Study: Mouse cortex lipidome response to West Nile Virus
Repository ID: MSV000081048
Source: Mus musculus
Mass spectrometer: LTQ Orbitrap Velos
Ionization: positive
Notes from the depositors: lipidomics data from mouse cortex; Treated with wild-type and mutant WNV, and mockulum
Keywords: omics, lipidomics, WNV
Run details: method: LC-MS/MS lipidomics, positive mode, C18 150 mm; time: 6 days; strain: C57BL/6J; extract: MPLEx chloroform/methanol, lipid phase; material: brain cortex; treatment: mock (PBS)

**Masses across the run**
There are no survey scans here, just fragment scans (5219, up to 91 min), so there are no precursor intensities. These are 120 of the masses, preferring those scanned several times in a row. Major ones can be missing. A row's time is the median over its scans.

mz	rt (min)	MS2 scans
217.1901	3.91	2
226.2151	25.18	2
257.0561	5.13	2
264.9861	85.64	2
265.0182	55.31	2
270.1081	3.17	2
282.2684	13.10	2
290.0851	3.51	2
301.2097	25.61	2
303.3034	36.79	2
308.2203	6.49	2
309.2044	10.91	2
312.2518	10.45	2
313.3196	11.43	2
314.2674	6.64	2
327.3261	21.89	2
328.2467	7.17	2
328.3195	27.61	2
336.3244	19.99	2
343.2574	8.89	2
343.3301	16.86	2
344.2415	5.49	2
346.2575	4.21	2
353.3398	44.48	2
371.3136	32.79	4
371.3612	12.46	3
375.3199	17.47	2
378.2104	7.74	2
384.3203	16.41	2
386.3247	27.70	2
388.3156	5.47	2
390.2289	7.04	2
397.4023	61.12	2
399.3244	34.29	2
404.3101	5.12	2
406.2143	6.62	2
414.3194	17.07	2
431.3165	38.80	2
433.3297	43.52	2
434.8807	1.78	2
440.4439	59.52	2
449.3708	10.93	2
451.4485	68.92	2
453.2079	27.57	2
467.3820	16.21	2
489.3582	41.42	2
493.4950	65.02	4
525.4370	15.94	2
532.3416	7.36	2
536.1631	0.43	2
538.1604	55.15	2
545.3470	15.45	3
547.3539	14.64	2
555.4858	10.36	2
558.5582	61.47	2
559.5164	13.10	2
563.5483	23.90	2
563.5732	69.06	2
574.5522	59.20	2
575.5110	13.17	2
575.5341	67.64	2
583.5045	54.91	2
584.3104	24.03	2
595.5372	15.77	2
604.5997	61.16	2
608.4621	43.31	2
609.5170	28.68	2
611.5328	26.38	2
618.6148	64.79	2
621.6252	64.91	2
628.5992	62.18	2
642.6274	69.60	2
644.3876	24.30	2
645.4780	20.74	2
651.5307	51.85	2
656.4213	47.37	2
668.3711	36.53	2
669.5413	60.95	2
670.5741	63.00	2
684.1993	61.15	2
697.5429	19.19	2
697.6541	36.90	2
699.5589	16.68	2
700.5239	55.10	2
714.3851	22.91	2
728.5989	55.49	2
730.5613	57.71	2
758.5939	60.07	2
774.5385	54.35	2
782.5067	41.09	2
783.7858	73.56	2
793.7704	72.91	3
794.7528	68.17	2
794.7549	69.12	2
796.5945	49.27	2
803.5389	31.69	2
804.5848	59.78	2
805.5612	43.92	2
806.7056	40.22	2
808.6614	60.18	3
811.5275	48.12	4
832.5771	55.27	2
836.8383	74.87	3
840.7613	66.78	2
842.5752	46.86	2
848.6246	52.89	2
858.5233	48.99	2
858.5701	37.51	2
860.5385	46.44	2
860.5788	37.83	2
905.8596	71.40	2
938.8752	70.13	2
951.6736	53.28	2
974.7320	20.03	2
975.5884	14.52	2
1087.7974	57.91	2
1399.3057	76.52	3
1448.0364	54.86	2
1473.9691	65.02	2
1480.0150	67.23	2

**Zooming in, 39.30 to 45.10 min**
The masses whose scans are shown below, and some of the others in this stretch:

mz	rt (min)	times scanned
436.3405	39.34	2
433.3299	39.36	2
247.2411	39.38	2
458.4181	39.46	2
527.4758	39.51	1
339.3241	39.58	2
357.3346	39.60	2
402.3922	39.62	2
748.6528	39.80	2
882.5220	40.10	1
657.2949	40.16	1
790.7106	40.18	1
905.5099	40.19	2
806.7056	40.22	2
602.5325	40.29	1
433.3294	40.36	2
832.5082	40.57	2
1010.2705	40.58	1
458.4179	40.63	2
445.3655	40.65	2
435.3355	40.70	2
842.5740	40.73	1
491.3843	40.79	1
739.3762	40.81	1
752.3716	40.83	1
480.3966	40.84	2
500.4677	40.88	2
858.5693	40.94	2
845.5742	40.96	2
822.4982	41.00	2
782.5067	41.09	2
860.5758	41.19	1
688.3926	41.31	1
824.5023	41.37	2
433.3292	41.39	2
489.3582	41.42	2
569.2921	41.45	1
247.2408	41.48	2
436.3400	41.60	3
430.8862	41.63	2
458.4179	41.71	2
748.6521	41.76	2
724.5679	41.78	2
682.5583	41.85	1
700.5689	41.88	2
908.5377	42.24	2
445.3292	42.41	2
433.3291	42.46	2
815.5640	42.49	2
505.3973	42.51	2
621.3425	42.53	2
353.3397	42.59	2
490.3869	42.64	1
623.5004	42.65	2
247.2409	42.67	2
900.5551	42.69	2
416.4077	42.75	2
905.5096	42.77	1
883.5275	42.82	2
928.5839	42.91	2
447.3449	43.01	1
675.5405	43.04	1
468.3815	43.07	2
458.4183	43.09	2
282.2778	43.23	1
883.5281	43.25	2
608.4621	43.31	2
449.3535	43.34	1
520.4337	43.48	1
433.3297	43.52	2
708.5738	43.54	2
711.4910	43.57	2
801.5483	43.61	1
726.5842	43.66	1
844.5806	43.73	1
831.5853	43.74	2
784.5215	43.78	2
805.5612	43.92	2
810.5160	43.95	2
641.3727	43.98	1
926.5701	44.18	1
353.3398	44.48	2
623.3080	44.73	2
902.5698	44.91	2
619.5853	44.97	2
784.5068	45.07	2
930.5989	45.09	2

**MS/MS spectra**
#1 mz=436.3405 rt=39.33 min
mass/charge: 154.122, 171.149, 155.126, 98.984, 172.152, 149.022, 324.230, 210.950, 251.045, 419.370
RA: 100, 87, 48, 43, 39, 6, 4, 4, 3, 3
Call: Best ion formula, uncertain: C26H46NO4+. A better scan would help confirm this. Some main peaks are unassigned, so the spectrum may be mixed.

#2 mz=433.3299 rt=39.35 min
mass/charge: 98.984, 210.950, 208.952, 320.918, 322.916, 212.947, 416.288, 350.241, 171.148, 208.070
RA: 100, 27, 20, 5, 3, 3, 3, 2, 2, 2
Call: Best ion formula, uncertain: C27H45O4+. Another ion of the same compound would help confirm this. Some main peaks are unassigned, so the spectrum may be mixed.

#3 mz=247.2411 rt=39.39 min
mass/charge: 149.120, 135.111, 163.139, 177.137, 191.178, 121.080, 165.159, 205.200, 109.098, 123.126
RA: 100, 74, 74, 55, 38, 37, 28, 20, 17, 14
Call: The ion is C18H31+. A better scan would help confirm this. Some main peaks are unassigned, so the spectrum may be mixed.

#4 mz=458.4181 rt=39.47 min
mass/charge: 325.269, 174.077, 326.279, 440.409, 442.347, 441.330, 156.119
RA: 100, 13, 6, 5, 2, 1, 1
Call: Best ion formula, uncertain: C27H56NO4+. A better scan would help confirm this. Some main peaks are unassigned, so the spectrum may be mixed.

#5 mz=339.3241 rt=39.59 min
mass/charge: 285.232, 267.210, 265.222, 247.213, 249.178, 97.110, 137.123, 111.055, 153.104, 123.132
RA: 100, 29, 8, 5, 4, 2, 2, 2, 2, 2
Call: The ion is C22H43O2+. A better scan would help confirm this. Some main peaks are unassigned, so the spectrum may be mixed.

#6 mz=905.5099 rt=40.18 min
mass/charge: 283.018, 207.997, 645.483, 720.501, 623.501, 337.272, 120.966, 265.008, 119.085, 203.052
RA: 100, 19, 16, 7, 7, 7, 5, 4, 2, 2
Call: Ion C47H79NaO13P+, likely [M+Na]+ of C47H79O13P; structure open. Likely class: Glycerophospholipids.
Annotated peaks:
  337.272 C21H37O3+
  283.018 C6H13NaO9P+
  265.008 C6H11NaO8P+

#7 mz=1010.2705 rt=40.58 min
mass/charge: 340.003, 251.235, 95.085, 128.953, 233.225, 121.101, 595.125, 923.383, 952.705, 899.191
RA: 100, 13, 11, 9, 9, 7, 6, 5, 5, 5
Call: Small ions: 121.101 C9H13+, 95.085 C7H11+.

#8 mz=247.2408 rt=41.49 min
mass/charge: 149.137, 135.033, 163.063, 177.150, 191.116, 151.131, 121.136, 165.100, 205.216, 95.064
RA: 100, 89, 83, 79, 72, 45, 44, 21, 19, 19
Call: The ion is C18H31+. A better scan would help confirm this. Some main peaks are unassigned, so the spectrum may be mixed.

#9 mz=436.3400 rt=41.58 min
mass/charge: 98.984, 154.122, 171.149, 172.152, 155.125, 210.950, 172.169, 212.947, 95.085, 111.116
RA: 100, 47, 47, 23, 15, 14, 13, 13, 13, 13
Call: Best ion formula, uncertain: C26H46NO4+. A better scan would help confirm this. Some main peaks are unassigned, so the spectrum may be mixed.

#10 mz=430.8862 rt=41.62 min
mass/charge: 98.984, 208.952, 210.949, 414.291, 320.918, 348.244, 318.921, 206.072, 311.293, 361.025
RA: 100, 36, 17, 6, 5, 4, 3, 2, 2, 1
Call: Likely inorganic or metal-containing ion. A better scan would help confirm this.

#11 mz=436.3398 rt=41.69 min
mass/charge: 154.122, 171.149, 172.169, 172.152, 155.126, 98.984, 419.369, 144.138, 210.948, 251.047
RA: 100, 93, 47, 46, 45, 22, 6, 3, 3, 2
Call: Best ion formula, uncertain: C26H46NO4+. A better scan would help confirm this. Some main peaks are unassigned, so the spectrum may be mixed.

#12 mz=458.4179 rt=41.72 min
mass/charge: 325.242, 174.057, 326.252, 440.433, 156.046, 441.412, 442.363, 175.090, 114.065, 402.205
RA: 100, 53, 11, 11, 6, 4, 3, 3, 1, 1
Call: The ion is C27H56NO4+. A better scan would help confirm this. Some main peaks are unassigned, so the spectrum may be mixed.

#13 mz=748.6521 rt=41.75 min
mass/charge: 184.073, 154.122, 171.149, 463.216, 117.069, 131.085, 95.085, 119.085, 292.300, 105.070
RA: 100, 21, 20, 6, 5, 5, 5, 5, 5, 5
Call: Small ions: 171.149 C9H19N2O+, 154.122 C9H16NO+, 131.085 C10H11+, 119.085 C9H11+, 117.069 C9H9+, 95.085 C7H11+.

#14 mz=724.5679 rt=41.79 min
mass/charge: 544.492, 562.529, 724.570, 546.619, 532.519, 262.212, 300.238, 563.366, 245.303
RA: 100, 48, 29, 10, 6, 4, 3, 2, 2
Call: A weak lead: HexCer 36:3;O2, C42H77NO8, [M+H]+. A better scan would help confirm this.
Annotated peaks:
  724.570 precursor
  544.492 C32H66NO5+

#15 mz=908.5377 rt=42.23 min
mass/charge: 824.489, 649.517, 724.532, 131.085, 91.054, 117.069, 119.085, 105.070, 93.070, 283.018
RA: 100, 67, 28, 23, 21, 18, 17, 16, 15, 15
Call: Small ions: 131.085 C10H11+, 119.085 C9H11+, 117.069 C9H9+, 105.070 C8H9+, 93.070 C7H9+, 91.054 C7H7+. Possible markers: 91.054 (benzyl or tropylium).

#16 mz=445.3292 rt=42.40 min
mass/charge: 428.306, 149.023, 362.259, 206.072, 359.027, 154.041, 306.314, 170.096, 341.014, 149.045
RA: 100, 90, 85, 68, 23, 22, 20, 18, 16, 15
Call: Likely siloxane background ion. A better scan would help confirm this.

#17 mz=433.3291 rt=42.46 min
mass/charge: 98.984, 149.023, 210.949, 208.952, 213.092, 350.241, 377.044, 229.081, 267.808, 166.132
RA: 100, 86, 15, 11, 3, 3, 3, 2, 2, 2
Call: Best ion formula, uncertain: C27H45O4+. Some main peaks are unassigned, so the spectrum may be mixed.

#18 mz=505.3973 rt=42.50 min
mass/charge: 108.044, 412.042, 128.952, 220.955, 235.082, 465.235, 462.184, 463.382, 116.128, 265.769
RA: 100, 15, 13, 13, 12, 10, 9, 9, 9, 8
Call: Best ion formula, uncertain: C30H53N2O4+. A better scan would help confirm this.
Annotated peaks:
  108.044 C6H6NO+

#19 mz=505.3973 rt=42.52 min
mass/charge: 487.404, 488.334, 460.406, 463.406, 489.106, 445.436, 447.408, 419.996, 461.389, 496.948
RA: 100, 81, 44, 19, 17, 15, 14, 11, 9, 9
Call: Best ion formula, uncertain: C30H53N2O4+. A better scan would help confirm this.

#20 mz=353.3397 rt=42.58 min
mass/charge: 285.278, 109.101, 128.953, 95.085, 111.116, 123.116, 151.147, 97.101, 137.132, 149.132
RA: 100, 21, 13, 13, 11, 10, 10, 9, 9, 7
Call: Ion C23H45O2+, likely [M+H]+ of C23H44O2; structure open.
Annotated peaks:
  285.278 C18H37O2+ (C5H8 lost)
  151.147 C11H19+
  149.132 C11H17+
  137.132 C10H17+
  123.116 C9H15+
  111.116 C8H15+
  109.101 C8H13+
  97.101 C7H13+
  95.085 C7H11+

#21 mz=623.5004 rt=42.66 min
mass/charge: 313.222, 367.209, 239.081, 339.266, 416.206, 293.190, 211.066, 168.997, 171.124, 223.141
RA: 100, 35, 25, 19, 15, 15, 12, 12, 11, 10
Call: The ion is C41H67O4+. A better scan would help confirm this. Some main peaks are unassigned, so the spectrum may be mixed.

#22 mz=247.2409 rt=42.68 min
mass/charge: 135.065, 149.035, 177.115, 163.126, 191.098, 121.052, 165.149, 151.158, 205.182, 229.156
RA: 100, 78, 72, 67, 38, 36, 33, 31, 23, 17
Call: The ion is C18H31+. A better scan would help confirm this. Some main peaks are unassigned, so the spectrum may be mixed.

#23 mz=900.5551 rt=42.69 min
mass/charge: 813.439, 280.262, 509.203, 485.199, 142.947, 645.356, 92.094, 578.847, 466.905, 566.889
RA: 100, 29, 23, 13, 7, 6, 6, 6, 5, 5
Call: The ion is C47H83NO13P+. Another ion of the same compound would help confirm this.

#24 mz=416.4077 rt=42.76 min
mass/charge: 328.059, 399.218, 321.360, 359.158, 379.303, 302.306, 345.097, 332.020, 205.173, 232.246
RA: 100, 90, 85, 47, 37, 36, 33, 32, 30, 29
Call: Best ion formula, uncertain: C25H54NO3+.

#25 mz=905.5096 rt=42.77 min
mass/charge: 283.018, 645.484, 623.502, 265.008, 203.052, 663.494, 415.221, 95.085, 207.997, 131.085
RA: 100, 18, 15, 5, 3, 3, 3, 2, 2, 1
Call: [M+Na]+ of PI 38:6, C47H79O13P.
Annotated peaks:
  283.018 C6H13NaO9P+
  265.008 C6H11NaO8P+

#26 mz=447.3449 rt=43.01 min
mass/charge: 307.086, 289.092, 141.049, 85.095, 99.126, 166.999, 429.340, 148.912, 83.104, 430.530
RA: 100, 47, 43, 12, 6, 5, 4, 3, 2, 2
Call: Best ion formula, uncertain: C28H47O4+. A better scan would help confirm this. Some main peaks are unassigned, so the spectrum may be mixed.

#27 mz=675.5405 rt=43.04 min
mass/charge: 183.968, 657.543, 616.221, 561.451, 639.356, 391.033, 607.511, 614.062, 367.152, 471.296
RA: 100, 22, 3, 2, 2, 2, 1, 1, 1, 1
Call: Best ion formula, uncertain: C37H76N2O6P+. A better scan would help confirm this.

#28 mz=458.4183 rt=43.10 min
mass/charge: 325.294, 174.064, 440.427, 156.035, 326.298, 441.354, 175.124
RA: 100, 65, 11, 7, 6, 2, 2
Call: The ion is C27H56NO4+. A better scan would help confirm this. Some main peaks are unassigned, so the spectrum may be mixed.

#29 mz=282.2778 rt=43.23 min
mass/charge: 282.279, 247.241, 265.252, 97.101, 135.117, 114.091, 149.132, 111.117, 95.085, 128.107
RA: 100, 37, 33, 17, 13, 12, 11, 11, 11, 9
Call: A weak lead: FA 18:1 amide, C18H35NO, [M+H]+.
Annotated peaks:
  282.279 precursor
  265.252 C18H33O+ (NH3 lost)
  247.241 C18H31+ (H2O + NH3 lost)
  149.132 C11H17+
  135.117 C10H15+
  128.107 C7H14NO+
  114.091 C6H12NO+
  111.117 C8H15+
  97.101 C7H13+
  95.085 C7H11+

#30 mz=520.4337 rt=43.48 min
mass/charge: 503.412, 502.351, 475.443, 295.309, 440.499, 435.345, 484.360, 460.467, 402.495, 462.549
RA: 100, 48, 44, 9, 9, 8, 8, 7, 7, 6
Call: Best ion formula, uncertain: C32H58NO4+. A better scan would help confirm this.

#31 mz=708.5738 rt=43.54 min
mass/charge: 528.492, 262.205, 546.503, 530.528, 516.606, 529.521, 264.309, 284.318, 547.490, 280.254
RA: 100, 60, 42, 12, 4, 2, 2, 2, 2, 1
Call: The ion is C42H78NO7+. A better scan would help confirm this.

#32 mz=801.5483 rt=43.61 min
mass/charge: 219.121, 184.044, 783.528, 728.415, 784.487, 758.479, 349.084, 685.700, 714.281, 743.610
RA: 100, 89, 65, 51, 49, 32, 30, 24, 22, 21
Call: Best ion formula, uncertain: C48H73N4O6+. Another ion of the same compound would help confirm this.

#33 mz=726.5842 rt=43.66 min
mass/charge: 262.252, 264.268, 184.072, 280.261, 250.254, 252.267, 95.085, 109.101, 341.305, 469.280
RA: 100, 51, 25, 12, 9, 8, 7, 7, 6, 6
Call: [M+H]+ of HexCer 36:2;O2, C42H79NO8 (rule-based lipid annotation). Only the total of carbons and double bonds is known.
Annotated peaks:
  341.305 C21H41O3+
  264.268 C18H34N+
  262.252 C18H32N+
  252.267 C17H34N+
  109.101 C8H13+
  95.085 C7H11+

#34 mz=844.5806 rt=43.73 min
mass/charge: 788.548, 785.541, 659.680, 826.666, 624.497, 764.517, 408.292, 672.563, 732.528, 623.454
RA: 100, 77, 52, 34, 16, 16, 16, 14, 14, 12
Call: Best ion formula, uncertain: C49H83NO8P+. A better scan would help confirm this.

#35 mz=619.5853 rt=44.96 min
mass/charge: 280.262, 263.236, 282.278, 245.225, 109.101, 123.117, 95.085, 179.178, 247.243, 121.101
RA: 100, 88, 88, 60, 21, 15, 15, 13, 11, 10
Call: Small ions: 123.117 C9H15+, 121.101 C9H13+, 109.101 C8H13+, 95.085 C7H11+.

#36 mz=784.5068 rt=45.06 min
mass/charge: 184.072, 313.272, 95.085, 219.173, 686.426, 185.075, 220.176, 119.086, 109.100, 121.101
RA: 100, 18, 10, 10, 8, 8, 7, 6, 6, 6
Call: Ion C42H75NO10P+, likely [M+H]+ of C42H74NO10P; structure open. Likely class: Glycerophospholipids.
Annotated peaks:
  313.272 C19H37O3+
  184.072 C5H15NO4P+
  121.101 C9H13+
  119.086 C9H11+
  109.100 C8H13+
  95.085 C7H11+

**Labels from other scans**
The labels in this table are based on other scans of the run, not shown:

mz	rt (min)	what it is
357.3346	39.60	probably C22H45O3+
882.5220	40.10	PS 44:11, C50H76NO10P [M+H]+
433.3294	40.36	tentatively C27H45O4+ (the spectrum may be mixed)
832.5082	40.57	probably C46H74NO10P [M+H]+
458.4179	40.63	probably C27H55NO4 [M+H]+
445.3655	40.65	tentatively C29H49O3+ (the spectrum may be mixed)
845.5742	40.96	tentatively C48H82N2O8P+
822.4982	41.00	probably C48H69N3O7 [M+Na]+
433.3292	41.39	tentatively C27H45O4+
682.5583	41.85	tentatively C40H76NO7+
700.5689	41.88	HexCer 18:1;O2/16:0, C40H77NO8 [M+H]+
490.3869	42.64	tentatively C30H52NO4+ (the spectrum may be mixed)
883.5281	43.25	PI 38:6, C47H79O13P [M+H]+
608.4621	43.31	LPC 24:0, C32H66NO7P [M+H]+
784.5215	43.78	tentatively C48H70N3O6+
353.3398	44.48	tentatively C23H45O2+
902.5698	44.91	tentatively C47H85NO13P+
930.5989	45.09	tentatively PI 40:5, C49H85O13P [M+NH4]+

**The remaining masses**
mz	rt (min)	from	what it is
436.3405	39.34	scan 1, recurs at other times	tentatively C26H46NO4+ (the spectrum may be mixed) (perhaps background, or a peak's tail)
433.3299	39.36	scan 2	tentatively C27H45O4+ (the spectrum may be mixed)
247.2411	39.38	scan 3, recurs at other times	probably C18H31+ (the spectrum may be mixed) (perhaps background, or a peak's tail)
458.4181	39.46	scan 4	tentatively C27H56NO4+ (the spectrum may be mixed)
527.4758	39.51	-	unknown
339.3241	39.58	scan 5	probably C22H43O2+ (the spectrum may be mixed)
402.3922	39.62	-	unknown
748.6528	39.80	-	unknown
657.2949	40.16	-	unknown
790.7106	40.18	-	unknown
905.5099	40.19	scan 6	probably C47H79O13P [M+Na]+
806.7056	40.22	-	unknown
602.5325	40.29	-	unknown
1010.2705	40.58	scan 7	unknown
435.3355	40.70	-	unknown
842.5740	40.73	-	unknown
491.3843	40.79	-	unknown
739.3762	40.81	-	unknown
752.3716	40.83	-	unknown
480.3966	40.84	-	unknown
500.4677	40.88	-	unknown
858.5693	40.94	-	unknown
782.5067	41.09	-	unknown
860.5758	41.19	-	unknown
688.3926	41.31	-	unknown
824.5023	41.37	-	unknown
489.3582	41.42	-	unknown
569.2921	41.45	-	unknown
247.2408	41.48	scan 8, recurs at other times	probably C18H31+ (the spectrum may be mixed) (perhaps background, or a peak's tail)
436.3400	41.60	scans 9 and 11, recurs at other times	tentatively C26H46NO4+ (the spectrum may be mixed) (perhaps background, or a peak's tail)
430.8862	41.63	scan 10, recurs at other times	probably an inorganic or metal-containing ion (perhaps background, or a peak's tail)
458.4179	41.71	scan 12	probably C27H56NO4+ (the spectrum may be mixed)
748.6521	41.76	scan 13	unknown
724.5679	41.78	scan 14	tentatively HexCer 36:3;O2, C42H77NO8 [M+H]+
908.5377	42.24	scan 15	unknown
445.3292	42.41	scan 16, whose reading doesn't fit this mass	unknown
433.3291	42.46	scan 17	tentatively C27H45O4+ (the spectrum may be mixed)
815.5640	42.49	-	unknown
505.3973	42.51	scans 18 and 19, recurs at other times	tentatively C30H53N2O4+ (perhaps background, or a peak's tail)
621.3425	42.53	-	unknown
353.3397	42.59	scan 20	probably C23H44O2 [M+H]+
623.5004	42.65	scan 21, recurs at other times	probably C41H67O4+ (the spectrum may be mixed) (perhaps background, or a peak's tail)
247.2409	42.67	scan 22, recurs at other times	probably C18H31+ (the spectrum may be mixed) (perhaps background, or a peak's tail)
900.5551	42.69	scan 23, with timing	probably [M+NH4]+ of the molecule that gives 905.5096 (PI 38:6)
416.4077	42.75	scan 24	tentatively C25H54NO3+
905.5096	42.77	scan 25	PI 38:6, C47H79O13P [M+Na]+
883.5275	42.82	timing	probably [M+H]+ of the molecule that gives 905.5096 (PI 38:6)
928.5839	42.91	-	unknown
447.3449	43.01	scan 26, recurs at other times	tentatively C28H47O4+ (the spectrum may be mixed) (perhaps background, or a peak's tail)
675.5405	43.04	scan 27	tentatively C37H76N2O6P+
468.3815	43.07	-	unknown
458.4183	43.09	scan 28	probably C27H56NO4+ (the spectrum may be mixed)
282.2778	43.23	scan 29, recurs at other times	tentatively FA 18:1 amide, C18H35NO [M+H]+, usually a lab contaminant (perhaps background, or a peak's tail)
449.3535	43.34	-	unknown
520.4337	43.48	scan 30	tentatively C32H58NO4+
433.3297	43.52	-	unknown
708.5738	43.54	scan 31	probably C42H78NO7+
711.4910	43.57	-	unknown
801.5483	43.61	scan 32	tentatively C48H73N4O6+
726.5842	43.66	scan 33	HexCer 36:2;O2, C42H79NO8 [M+H]+
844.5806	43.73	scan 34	tentatively C49H83NO8P+
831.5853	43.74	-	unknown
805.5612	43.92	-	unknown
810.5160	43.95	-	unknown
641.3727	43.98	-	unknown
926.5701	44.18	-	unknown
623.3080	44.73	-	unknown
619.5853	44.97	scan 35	unknown
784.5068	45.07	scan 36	probably C42H74NO10P [M+H]+

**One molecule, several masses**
- At 42.77 min, 3 masses probably come from one molecule, PI 38:6 (C47H79O13P): 905.5096 [M+Na]+, 883.5275 [M+H]+ and 900.5551 [M+NH4]+.